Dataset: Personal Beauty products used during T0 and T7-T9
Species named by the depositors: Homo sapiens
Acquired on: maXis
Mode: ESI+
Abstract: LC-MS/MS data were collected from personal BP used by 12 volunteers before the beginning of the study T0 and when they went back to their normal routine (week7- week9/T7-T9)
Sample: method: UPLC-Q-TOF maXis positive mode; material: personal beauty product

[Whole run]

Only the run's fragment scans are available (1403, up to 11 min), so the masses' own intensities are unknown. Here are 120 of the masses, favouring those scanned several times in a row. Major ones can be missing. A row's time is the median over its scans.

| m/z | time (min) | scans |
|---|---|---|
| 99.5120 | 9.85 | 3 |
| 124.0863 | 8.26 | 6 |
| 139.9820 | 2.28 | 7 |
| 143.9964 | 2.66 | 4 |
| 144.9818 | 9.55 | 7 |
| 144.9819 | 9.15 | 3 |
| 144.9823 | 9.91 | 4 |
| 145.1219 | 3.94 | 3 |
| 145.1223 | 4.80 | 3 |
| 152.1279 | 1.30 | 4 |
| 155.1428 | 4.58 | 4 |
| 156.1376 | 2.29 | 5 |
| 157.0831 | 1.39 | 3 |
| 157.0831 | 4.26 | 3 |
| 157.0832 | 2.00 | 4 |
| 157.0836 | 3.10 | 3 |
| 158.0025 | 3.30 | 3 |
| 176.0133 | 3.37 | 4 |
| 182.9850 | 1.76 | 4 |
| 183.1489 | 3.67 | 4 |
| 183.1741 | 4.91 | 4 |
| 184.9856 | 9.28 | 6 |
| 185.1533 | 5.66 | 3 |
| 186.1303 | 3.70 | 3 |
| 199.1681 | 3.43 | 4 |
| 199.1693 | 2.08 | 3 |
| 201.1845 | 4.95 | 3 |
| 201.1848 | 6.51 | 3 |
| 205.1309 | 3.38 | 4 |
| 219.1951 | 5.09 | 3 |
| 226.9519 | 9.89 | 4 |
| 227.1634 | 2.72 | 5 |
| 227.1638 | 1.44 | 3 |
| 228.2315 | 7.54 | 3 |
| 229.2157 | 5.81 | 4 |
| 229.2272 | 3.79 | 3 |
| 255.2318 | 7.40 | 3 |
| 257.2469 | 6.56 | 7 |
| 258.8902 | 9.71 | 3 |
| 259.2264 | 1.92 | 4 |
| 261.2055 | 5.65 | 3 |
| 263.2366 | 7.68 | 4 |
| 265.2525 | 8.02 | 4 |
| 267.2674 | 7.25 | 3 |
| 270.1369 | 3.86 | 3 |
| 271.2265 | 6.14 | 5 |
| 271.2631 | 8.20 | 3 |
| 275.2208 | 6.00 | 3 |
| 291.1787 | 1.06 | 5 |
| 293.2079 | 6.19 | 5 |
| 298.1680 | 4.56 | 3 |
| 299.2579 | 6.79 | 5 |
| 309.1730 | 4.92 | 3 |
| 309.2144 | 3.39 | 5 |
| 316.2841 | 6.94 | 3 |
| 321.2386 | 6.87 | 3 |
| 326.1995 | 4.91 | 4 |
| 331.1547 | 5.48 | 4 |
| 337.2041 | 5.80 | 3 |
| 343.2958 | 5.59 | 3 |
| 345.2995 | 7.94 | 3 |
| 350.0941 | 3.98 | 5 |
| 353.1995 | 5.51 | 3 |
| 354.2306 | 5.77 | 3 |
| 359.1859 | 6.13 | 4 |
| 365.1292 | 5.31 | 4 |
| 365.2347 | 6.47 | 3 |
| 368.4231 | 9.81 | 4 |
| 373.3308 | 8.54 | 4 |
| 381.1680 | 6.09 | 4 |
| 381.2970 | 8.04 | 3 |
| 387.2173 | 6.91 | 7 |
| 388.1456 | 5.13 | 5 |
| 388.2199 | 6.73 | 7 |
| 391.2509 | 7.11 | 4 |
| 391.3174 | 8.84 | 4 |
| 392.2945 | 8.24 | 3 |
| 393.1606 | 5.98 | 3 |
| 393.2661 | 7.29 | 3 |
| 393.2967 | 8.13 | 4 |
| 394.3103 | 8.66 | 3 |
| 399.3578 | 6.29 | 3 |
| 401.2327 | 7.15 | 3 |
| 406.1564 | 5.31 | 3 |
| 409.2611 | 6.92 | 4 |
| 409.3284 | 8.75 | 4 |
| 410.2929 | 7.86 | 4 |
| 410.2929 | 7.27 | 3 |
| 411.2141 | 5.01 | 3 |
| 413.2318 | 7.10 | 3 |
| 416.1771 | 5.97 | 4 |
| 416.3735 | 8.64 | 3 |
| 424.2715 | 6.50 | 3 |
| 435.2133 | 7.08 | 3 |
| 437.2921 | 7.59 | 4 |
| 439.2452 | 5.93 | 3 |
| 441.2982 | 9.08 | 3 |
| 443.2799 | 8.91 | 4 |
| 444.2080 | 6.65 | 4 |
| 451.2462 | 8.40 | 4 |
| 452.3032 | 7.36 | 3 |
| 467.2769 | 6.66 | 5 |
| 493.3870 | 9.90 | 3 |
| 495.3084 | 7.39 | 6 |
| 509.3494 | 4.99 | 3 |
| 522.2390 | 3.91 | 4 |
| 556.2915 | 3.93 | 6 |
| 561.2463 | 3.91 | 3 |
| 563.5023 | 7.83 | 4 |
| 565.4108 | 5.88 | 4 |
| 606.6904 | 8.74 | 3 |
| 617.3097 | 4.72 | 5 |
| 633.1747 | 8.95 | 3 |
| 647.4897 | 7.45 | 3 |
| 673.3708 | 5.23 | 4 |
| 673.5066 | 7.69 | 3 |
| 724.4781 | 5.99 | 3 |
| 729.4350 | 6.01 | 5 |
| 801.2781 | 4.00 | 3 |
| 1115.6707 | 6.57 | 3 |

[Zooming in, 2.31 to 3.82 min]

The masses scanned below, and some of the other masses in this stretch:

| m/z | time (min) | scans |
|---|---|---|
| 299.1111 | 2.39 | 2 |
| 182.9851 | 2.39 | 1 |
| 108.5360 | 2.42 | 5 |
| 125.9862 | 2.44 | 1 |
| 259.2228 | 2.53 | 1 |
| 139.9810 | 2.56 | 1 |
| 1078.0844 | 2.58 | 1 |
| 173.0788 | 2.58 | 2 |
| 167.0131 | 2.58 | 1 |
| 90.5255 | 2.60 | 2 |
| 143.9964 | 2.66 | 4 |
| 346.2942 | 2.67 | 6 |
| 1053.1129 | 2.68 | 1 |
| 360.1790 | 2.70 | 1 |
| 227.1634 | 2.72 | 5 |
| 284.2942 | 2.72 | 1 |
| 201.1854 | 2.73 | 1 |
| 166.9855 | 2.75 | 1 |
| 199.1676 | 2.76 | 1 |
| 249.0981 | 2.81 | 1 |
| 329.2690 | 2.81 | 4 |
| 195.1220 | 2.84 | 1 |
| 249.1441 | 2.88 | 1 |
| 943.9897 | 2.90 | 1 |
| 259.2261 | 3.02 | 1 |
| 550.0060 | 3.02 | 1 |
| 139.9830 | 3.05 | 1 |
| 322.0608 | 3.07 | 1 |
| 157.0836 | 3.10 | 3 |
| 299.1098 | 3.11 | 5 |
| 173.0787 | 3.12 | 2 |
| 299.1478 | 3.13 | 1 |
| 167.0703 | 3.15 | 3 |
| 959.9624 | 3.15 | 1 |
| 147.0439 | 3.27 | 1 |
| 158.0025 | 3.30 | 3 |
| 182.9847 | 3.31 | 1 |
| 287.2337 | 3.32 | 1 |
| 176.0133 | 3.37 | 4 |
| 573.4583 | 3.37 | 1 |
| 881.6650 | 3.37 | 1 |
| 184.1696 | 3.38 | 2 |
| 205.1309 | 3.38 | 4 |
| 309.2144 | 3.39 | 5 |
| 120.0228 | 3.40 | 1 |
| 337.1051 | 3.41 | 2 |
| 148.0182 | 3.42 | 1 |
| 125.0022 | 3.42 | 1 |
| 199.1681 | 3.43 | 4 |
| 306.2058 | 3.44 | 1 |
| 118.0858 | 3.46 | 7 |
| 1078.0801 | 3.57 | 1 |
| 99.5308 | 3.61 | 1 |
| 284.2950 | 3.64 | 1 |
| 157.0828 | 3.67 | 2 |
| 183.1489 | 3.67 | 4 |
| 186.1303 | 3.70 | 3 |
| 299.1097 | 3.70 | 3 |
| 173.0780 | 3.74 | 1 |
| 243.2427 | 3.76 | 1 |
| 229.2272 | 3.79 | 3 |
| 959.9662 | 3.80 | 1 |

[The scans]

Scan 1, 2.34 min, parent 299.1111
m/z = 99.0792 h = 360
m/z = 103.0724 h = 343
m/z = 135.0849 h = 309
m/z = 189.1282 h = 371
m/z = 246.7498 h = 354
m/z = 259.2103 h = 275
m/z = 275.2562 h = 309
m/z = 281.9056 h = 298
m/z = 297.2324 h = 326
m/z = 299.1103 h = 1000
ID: Best ion formula, uncertain: C12H20NaO7+. This ion alone may not settle the call. Some main peaks are unassigned, so the spectrum may be mixed.

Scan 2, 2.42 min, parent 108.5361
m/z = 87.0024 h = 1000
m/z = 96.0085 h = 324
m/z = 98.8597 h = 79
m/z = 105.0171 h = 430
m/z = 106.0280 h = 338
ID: Unknown.

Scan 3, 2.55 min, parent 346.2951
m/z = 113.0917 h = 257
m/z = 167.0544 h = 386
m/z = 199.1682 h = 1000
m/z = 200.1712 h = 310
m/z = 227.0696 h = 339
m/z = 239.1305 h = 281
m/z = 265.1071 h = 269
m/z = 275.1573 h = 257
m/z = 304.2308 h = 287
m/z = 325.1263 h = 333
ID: Best ion formula, uncertain: C19H40NO4+. The call may need more than this one scan. Some main peaks are unassigned, so the spectrum may be mixed.

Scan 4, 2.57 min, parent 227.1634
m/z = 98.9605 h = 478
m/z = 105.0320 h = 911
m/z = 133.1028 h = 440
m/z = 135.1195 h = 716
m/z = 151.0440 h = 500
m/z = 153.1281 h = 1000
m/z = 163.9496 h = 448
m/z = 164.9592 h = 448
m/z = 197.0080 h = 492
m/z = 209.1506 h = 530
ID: Best ion formula, uncertain: C13H23O3+. Some main peaks are unassigned, so the spectrum may be mixed.

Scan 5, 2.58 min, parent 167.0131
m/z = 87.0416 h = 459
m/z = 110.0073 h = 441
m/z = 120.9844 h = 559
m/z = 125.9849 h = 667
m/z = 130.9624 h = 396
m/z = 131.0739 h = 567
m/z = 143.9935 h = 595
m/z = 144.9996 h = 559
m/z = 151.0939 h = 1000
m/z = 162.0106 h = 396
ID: Likely inorganic or metal-containing ion. This scan alone may not settle the call.

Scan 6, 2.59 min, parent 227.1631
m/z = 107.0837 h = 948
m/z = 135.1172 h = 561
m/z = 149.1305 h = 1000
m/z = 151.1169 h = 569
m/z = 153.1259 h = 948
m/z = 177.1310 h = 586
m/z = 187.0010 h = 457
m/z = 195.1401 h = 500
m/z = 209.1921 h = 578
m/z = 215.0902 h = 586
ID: Ion formula C13H23O3+; adduct and structure open. This scan alone may not settle the call. Some main peaks are unassigned, so the spectrum may be mixed.

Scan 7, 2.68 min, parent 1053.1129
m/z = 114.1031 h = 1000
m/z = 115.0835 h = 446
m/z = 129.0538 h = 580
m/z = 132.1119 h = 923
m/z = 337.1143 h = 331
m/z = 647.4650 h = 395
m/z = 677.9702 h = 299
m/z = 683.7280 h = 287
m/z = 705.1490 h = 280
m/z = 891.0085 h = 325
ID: Small ions: 132.1119 C5H14N3O+.

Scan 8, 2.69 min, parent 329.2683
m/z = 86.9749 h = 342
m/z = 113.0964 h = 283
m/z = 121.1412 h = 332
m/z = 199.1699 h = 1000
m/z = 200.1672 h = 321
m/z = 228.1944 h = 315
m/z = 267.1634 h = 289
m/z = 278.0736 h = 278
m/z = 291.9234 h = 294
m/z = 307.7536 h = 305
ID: Best ion formula, uncertain: C19H37O4+. Some main peaks are unassigned, so the spectrum may be mixed.

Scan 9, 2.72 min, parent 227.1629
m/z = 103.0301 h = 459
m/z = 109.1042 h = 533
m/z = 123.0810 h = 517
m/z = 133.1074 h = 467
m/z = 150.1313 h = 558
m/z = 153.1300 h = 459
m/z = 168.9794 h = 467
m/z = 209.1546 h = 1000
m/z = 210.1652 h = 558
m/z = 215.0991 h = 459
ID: Best ion formula, uncertain: C13H23O3+. This scan alone may not settle the call. Some main peaks are unassigned, so the spectrum may be mixed.

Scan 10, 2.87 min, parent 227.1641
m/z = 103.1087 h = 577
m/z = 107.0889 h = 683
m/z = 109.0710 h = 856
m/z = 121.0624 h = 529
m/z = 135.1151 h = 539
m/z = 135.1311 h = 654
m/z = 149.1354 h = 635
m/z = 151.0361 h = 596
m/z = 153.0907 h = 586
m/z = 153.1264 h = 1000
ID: Ion C13H23O3+, likely [M+H]+ of C13H22O3; structure open. Some main peaks are unassigned, so the spectrum may be mixed.

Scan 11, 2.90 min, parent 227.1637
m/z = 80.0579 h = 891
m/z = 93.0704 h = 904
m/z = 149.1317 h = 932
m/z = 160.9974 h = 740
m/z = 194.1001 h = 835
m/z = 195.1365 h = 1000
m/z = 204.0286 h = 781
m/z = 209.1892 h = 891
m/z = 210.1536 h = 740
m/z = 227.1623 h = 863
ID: Ion C13H23O3+, likely [M+H]+ of C13H22O3; structure open. Some main peaks are unassigned, so the spectrum may be mixed.

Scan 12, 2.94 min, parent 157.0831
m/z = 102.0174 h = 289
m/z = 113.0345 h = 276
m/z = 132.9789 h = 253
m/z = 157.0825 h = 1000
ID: Best ion formula, uncertain: C6H14NaO3+. This ion alone may not settle the call.

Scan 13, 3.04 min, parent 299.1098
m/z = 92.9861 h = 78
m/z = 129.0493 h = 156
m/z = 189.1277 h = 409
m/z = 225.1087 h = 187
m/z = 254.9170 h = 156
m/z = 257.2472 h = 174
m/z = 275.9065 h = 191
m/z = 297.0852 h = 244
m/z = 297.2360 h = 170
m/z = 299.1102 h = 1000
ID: Best ion formula, uncertain: C12H20NaO7+. This scan alone may not settle the call.

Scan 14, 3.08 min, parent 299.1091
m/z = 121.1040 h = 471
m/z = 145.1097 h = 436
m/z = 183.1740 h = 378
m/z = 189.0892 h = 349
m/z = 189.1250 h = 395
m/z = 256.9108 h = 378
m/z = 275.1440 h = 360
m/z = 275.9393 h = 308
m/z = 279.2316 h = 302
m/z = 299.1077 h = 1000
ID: Best ion formula, uncertain: C12H20NaO7+. This scan alone may not settle the call. Some main peaks are unassigned, so the spectrum may be mixed.

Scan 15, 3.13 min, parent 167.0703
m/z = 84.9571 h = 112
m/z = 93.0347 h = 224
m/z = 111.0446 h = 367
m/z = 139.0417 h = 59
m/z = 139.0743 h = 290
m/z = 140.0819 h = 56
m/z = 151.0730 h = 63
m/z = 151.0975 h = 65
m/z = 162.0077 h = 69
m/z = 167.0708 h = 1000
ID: Ion C9H11O3+, likely [M+H]+ of C9H10O3; structure open.

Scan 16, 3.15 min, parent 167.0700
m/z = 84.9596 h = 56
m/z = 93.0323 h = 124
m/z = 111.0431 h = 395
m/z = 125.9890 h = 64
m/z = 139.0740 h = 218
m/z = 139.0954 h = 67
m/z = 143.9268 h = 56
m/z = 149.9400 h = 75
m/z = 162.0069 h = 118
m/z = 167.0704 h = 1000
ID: Ion C9H11O3+, likely [M+H]+ of C9H10O3; structure open.

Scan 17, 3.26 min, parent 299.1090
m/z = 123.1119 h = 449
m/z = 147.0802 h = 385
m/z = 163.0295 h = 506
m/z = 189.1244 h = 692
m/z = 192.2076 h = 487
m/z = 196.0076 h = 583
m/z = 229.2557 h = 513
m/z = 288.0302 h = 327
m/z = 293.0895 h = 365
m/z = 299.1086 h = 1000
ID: Ion formula C12H20NaO7+; adduct and structure open. This ion alone may not settle the call. Some main peaks are unassigned, so the spectrum may be mixed.

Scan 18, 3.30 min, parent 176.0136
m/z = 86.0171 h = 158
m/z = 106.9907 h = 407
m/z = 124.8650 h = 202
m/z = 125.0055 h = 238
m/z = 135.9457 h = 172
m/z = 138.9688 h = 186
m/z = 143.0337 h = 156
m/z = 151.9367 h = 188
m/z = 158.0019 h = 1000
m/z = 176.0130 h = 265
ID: Neutral losses: H2O to 158.0019. Formula candidates: C4H6N3O3S+, score 0.10.

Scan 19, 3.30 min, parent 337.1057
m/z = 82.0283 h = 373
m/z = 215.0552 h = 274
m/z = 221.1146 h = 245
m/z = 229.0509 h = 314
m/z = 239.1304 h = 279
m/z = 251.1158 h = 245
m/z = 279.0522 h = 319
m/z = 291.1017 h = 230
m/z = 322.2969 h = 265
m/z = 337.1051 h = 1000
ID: Neutral losses: CH2O2 to 291.1017, H3PO4 to 239.1304. Formula candidates: C15H18ClN4O3+, score 0.15; C12H21N2O7S+, score 0.14.

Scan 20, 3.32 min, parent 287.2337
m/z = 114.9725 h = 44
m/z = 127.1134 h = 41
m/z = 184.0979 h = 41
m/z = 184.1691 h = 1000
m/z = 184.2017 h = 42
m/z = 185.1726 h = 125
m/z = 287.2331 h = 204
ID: [M+H]+ of C15H30N2O3, probably carboxymethyl-dimethyl-[3-(octanoylamino)propyl]azanium, CCCCCCCC(=O)NCCC[N+](C)(C)CC(=O)[O-]. This scan alone may not settle the call.
Peak assignments:
  m/z 184.1691 C11H22NO+ (piece *CCCNC(=O)CCCCCCC)
  m/z 287.2331 C15H31N2O3+ (precursor)
Candidates for C15H30N2O3 [M+H]+, with the chance of each:
  carboxymethyl-dimethyl-[3-(octanoylamino)propyl]azanium, CCCCCCCC(=O)NCCC[N+](C)(C)CC(=O)[O-] 0.73
  something else 0.27

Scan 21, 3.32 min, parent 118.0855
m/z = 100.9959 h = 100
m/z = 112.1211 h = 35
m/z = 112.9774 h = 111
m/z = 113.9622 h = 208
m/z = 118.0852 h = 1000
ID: Best ion formula, uncertain: C5H12NO2+. This scan alone may not settle the call.

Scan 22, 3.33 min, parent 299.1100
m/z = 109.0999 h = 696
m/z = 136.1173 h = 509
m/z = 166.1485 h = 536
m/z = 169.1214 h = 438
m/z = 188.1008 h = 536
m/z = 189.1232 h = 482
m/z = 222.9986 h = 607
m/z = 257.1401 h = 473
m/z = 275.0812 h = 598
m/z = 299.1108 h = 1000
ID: Best ion formula, uncertain: C12H20NaO7+. This ion alone may not settle the call. Some main peaks are unassigned, so the spectrum may be mixed.

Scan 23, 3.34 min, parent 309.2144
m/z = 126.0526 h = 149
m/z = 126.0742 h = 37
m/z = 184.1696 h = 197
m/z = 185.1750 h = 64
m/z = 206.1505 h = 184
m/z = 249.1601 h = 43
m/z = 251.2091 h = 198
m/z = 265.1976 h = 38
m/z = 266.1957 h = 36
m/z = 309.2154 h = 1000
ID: Comes out with scan 20, and the two masses fit one molecule, C15H30N2O3, as [M+H]+ there and [M+Na]+ here. Tentatively carboxymethyl-dimethyl-[3-(octanoylamino)propyl]azanium, CCCCCCCC(=O)NCCC[N+](C)(C)CC(=O)[O-] (C15H30N2O3, [M+Na]+). Likely class: Carboxylic acids and derivatives. This scan alone may not settle the call.
Peak assignments:
  m/z 126.0526 C4H9NNaO2+
  m/z 184.1696 C11H22NO+
  m/z 206.1505 C11H21NNaO+
  m/z 251.2091 C13H28N2NaO+ (C2H2O2 lost)
  m/z 309.2154 C15H30N2NaO3+ (precursor)
Candidates for C15H30N2O3 [M+Na]+, with the chance of each:
  carboxymethyl-dimethyl-[3-(octanoylamino)propyl]azanium, CCCCCCCC(=O)NCCC[N+](C)(C)CC(=O)[O-] 0.65
  something else 0.35

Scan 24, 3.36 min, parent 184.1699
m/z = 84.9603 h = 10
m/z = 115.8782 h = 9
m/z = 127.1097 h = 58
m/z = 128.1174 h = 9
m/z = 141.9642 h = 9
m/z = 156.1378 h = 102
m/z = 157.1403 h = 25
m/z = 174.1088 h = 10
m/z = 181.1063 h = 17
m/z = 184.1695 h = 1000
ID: Best ion formula, uncertain: C11H22NO+.

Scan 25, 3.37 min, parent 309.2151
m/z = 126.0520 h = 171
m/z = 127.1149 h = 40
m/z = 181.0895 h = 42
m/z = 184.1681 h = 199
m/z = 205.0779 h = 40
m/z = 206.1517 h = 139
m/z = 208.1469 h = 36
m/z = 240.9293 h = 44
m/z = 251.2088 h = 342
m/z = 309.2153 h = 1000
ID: Elutes with scan 20, and the two masses fit one molecule, C15H30N2O3, as [M+H]+ there and [M+Na]+ here. [M+Na]+ of C15H30N2O3, probably carboxymethyl-dimethyl-[3-(octanoylamino)propyl]azanium, CCCCCCCC(=O)NCCC[N+](C)(C)CC(=O)[O-].
Peak assignments:
  m/z 126.0520 C4H9NNaO2+
  m/z 184.1681 C11H22NO+ (piece *CCCNC(=O)CCCCCCC)
  m/z 206.1517 C11H21NNaO+
  m/z 251.2088 C13H28N2NaO+ (piece *[N+](C)(C)CCCNC(=O)CCCCCCC)
  m/z 309.2153 C15H30N2NaO3+ (precursor)
Candidates for C15H30N2O3 [M+Na]+, with the chance of each:
  carboxymethyl-dimethyl-[3-(octanoylamino)propyl]azanium, CCCCCCCC(=O)NCCC[N+](C)(C)CC(=O)[O-] 0.73
  something else 0.27

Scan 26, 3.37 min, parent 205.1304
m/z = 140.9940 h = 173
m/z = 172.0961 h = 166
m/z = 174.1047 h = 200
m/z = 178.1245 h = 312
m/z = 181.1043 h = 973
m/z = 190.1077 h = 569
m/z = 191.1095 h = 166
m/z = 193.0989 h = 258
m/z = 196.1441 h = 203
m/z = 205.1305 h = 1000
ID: Best ion formula, uncertain: C10H18N2NaO+. This scan alone may not settle the call. Some main peaks are unassigned, so the spectrum may be mixed.

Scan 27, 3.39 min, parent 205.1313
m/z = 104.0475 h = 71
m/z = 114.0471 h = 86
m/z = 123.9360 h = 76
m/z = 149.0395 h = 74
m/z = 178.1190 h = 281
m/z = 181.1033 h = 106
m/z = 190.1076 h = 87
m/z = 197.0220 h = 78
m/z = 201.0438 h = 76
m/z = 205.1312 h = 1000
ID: Best ion formula, uncertain: C10H18N2NaO+. This scan alone may not settle the call.

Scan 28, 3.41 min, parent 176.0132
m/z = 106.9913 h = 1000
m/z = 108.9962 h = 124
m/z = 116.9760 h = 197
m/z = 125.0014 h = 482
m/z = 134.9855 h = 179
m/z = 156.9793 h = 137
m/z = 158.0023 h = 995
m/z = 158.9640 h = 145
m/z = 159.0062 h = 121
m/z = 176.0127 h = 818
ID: Neutral losses: H2O to 158.0023. Formula candidates: C4H6N3O3S+, score 0.53. If right, neutral C4H5N3O3S, [M+H]+. Under C4H6N3O3S+: assigned ions: 158.0023 C4H4N3O2S+, 134.9855 C2H3N2O3S+, 116.9760 C2HN2O2S+.

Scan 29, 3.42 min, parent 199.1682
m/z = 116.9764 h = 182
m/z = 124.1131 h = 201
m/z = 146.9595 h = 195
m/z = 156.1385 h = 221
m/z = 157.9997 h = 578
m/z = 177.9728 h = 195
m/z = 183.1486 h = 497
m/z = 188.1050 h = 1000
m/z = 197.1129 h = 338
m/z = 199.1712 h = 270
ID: Best ion formula, uncertain: C12H23O2+. The call may need more than this one scan. Some main peaks are unassigned, so the spectrum may be mixed.

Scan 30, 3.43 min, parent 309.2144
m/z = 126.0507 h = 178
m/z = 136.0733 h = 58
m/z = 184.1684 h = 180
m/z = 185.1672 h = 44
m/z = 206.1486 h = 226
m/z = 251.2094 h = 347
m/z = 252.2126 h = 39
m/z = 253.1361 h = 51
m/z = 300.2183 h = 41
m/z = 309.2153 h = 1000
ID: Appears at about the same time as scan 20, and together they fit one molecule, C15H30N2O3, as [M+H]+ there and [M+Na]+ here. That would make the ion C15H30N2NaO3+.

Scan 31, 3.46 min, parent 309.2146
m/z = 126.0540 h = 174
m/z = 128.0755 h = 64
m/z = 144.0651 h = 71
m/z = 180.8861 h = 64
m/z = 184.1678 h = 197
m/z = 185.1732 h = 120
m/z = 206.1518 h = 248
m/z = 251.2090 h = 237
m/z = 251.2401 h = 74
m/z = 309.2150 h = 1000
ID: Elutes with scan 20, and together they fit one molecule, C15H30N2O3, as [M+H]+ there and [M+Na]+ here. Tentatively carboxymethyl-dimethyl-[3-(octanoylamino)propyl]azanium, CCCCCCCC(=O)NCCC[N+](C)(C)CC(=O)[O-] (C15H30N2O3, [M+Na]+). Likely class: Carboxylic acids and derivatives. This scan alone may not settle the call.
Peak assignments:
  m/z 126.0540 C6H8NO2+
  m/z 144.0651 C6H10NO3+
  m/z 184.1678 C11H22NO+
  m/z 206.1518 C11H21NNaO+
  m/z 251.2090 C13H28N2NaO+ (C2H2O2 lost)
  m/z 309.2150 C15H30N2NaO3+ (precursor)
Candidates for C15H30N2O3 [M+Na]+, with the chance of each:
  carboxymethyl-dimethyl-[3-(octanoylamino)propyl]azanium, CCCCCCCC(=O)NCCC[N+](C)(C)CC(=O)[O-] 0.61
  something else 0.39

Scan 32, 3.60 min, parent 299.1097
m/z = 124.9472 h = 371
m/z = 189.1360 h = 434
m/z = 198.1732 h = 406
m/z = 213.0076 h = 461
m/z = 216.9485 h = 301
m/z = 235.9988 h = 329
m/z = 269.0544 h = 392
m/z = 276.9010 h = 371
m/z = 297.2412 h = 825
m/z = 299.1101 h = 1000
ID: Best ion formula, uncertain: C12H20NaO7+. This ion alone may not settle the call. Some main peaks are unassigned, so the spectrum may be mixed.

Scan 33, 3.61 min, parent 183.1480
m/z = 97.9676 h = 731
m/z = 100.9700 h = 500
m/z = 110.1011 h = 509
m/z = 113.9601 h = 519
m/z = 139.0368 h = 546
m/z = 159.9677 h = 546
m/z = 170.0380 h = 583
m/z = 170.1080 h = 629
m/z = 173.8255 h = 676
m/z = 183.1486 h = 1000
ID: Best ion formula, uncertain: C10H19N2O+. This scan alone may not settle the call. Some main peaks are unassigned, so the spectrum may be mixed.

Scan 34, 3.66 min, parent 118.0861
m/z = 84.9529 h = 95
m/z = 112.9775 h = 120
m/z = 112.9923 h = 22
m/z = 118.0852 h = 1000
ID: Best ion formula, uncertain: C5H12NO2+.

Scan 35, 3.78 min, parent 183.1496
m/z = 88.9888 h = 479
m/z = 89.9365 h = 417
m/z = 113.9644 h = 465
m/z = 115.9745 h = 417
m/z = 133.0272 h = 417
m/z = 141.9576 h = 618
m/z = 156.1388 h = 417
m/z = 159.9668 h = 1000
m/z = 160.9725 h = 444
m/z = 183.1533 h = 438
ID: Best ion formula, uncertain: C10H19N2O+. The call may need more than this one scan. Some main peaks are unassigned, so the spectrum may be mixed.

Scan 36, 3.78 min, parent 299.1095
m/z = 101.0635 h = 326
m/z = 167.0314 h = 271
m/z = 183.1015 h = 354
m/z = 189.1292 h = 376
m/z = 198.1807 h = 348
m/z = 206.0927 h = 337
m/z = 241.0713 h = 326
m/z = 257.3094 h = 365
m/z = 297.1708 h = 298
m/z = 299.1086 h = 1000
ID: Best ion formula, uncertain: C12H20NaO7+. This scan alone may not settle the call.

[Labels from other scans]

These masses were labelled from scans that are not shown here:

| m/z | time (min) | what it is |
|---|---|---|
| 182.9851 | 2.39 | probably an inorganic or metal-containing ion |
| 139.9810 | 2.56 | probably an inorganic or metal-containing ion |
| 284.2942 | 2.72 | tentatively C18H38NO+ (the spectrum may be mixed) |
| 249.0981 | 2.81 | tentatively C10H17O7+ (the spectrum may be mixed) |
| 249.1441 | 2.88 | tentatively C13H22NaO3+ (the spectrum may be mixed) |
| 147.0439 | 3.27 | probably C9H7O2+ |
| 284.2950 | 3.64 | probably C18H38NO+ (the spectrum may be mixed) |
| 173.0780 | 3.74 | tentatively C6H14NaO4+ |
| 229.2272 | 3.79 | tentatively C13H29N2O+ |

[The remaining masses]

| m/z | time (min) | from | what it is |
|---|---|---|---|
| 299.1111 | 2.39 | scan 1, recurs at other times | tentatively C12H20NaO7+ (the spectrum may be mixed) (perhaps background, or a peak's tail) |
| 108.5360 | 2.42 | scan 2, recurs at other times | no label (perhaps background, or a peak's tail) |
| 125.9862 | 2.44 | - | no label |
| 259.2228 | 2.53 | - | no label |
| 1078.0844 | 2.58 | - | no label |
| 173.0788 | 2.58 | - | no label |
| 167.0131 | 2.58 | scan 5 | probably an inorganic or metal-containing ion |
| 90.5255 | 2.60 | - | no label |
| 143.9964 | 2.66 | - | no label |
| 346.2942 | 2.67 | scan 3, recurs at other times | tentatively C19H40NO4+ (the spectrum may be mixed) (perhaps background, or a peak's tail) |
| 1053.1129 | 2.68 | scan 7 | no label |
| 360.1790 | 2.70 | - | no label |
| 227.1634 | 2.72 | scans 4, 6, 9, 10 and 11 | probably C13H22O3 [M+H]+ (the spectrum may be mixed) |
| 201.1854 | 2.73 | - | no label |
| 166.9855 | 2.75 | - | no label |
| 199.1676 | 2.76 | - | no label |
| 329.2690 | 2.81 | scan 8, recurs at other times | tentatively C19H37O4+ (the spectrum may be mixed) (perhaps background, or a peak's tail) |
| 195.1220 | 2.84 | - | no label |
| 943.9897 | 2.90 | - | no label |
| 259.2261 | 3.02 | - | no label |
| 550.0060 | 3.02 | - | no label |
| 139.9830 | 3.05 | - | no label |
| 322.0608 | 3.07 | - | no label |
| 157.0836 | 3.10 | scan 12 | tentatively C6H14NaO3+ |
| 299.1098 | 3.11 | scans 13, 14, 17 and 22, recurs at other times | tentatively C12H20NaO7+ (perhaps background, or a peak's tail) |
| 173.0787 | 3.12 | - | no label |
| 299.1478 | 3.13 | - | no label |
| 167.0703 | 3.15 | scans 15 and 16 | probably C9H10O3 [M+H]+ |
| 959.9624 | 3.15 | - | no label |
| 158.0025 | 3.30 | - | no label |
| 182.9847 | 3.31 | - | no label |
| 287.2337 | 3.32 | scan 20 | likely carboxymethyl-dimethyl-[3-(octanoylamino)propyl]azanium, C15H30N2O3 [M+H]+, usually a lab contaminant |
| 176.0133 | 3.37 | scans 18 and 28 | no label |
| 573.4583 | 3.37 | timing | probably [2M+H]+ of the molecule that gives 287.2337 (C15H30N2O3), usually a lab contaminant |
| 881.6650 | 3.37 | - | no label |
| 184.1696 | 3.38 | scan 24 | tentatively C11H22NO+ |
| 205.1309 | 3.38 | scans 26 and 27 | tentatively C10H18N2NaO+ (the spectrum may be mixed) |
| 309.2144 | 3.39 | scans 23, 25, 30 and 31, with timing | probably [M+Na]+ of the molecule that gives 287.2337 (C15H30N2O3), usually a lab contaminant |
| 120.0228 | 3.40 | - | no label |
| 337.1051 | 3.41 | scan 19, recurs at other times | no label (perhaps background, or a peak's tail) |
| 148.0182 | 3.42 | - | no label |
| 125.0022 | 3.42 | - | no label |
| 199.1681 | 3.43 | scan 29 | tentatively C12H23O2+ (the spectrum may be mixed) |
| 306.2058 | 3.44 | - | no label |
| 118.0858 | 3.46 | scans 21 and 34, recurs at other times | tentatively C5H12NO2+ (perhaps background, or a peak's tail) |
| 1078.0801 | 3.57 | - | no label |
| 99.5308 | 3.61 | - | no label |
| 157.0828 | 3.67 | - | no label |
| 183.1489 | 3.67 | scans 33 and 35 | tentatively C10H19N2O+ (the spectrum may be mixed) |
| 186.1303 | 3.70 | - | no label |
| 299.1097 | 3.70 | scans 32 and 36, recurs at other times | tentatively C12H20NaO7+ (the spectrum may be mixed) (perhaps background, or a peak's tail) |
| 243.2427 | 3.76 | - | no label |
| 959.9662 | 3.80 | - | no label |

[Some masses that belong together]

- At 3.32 min, 3 masses probably come from one molecule, likely carboxymethyl-dimethyl-[3-(octanoylamino)propyl]azanium (C15H30N2O3), usually a lab contaminant: 287.2337 [M+H]+, 309.2144 [M+Na]+ and 573.4583 [2M+H]+.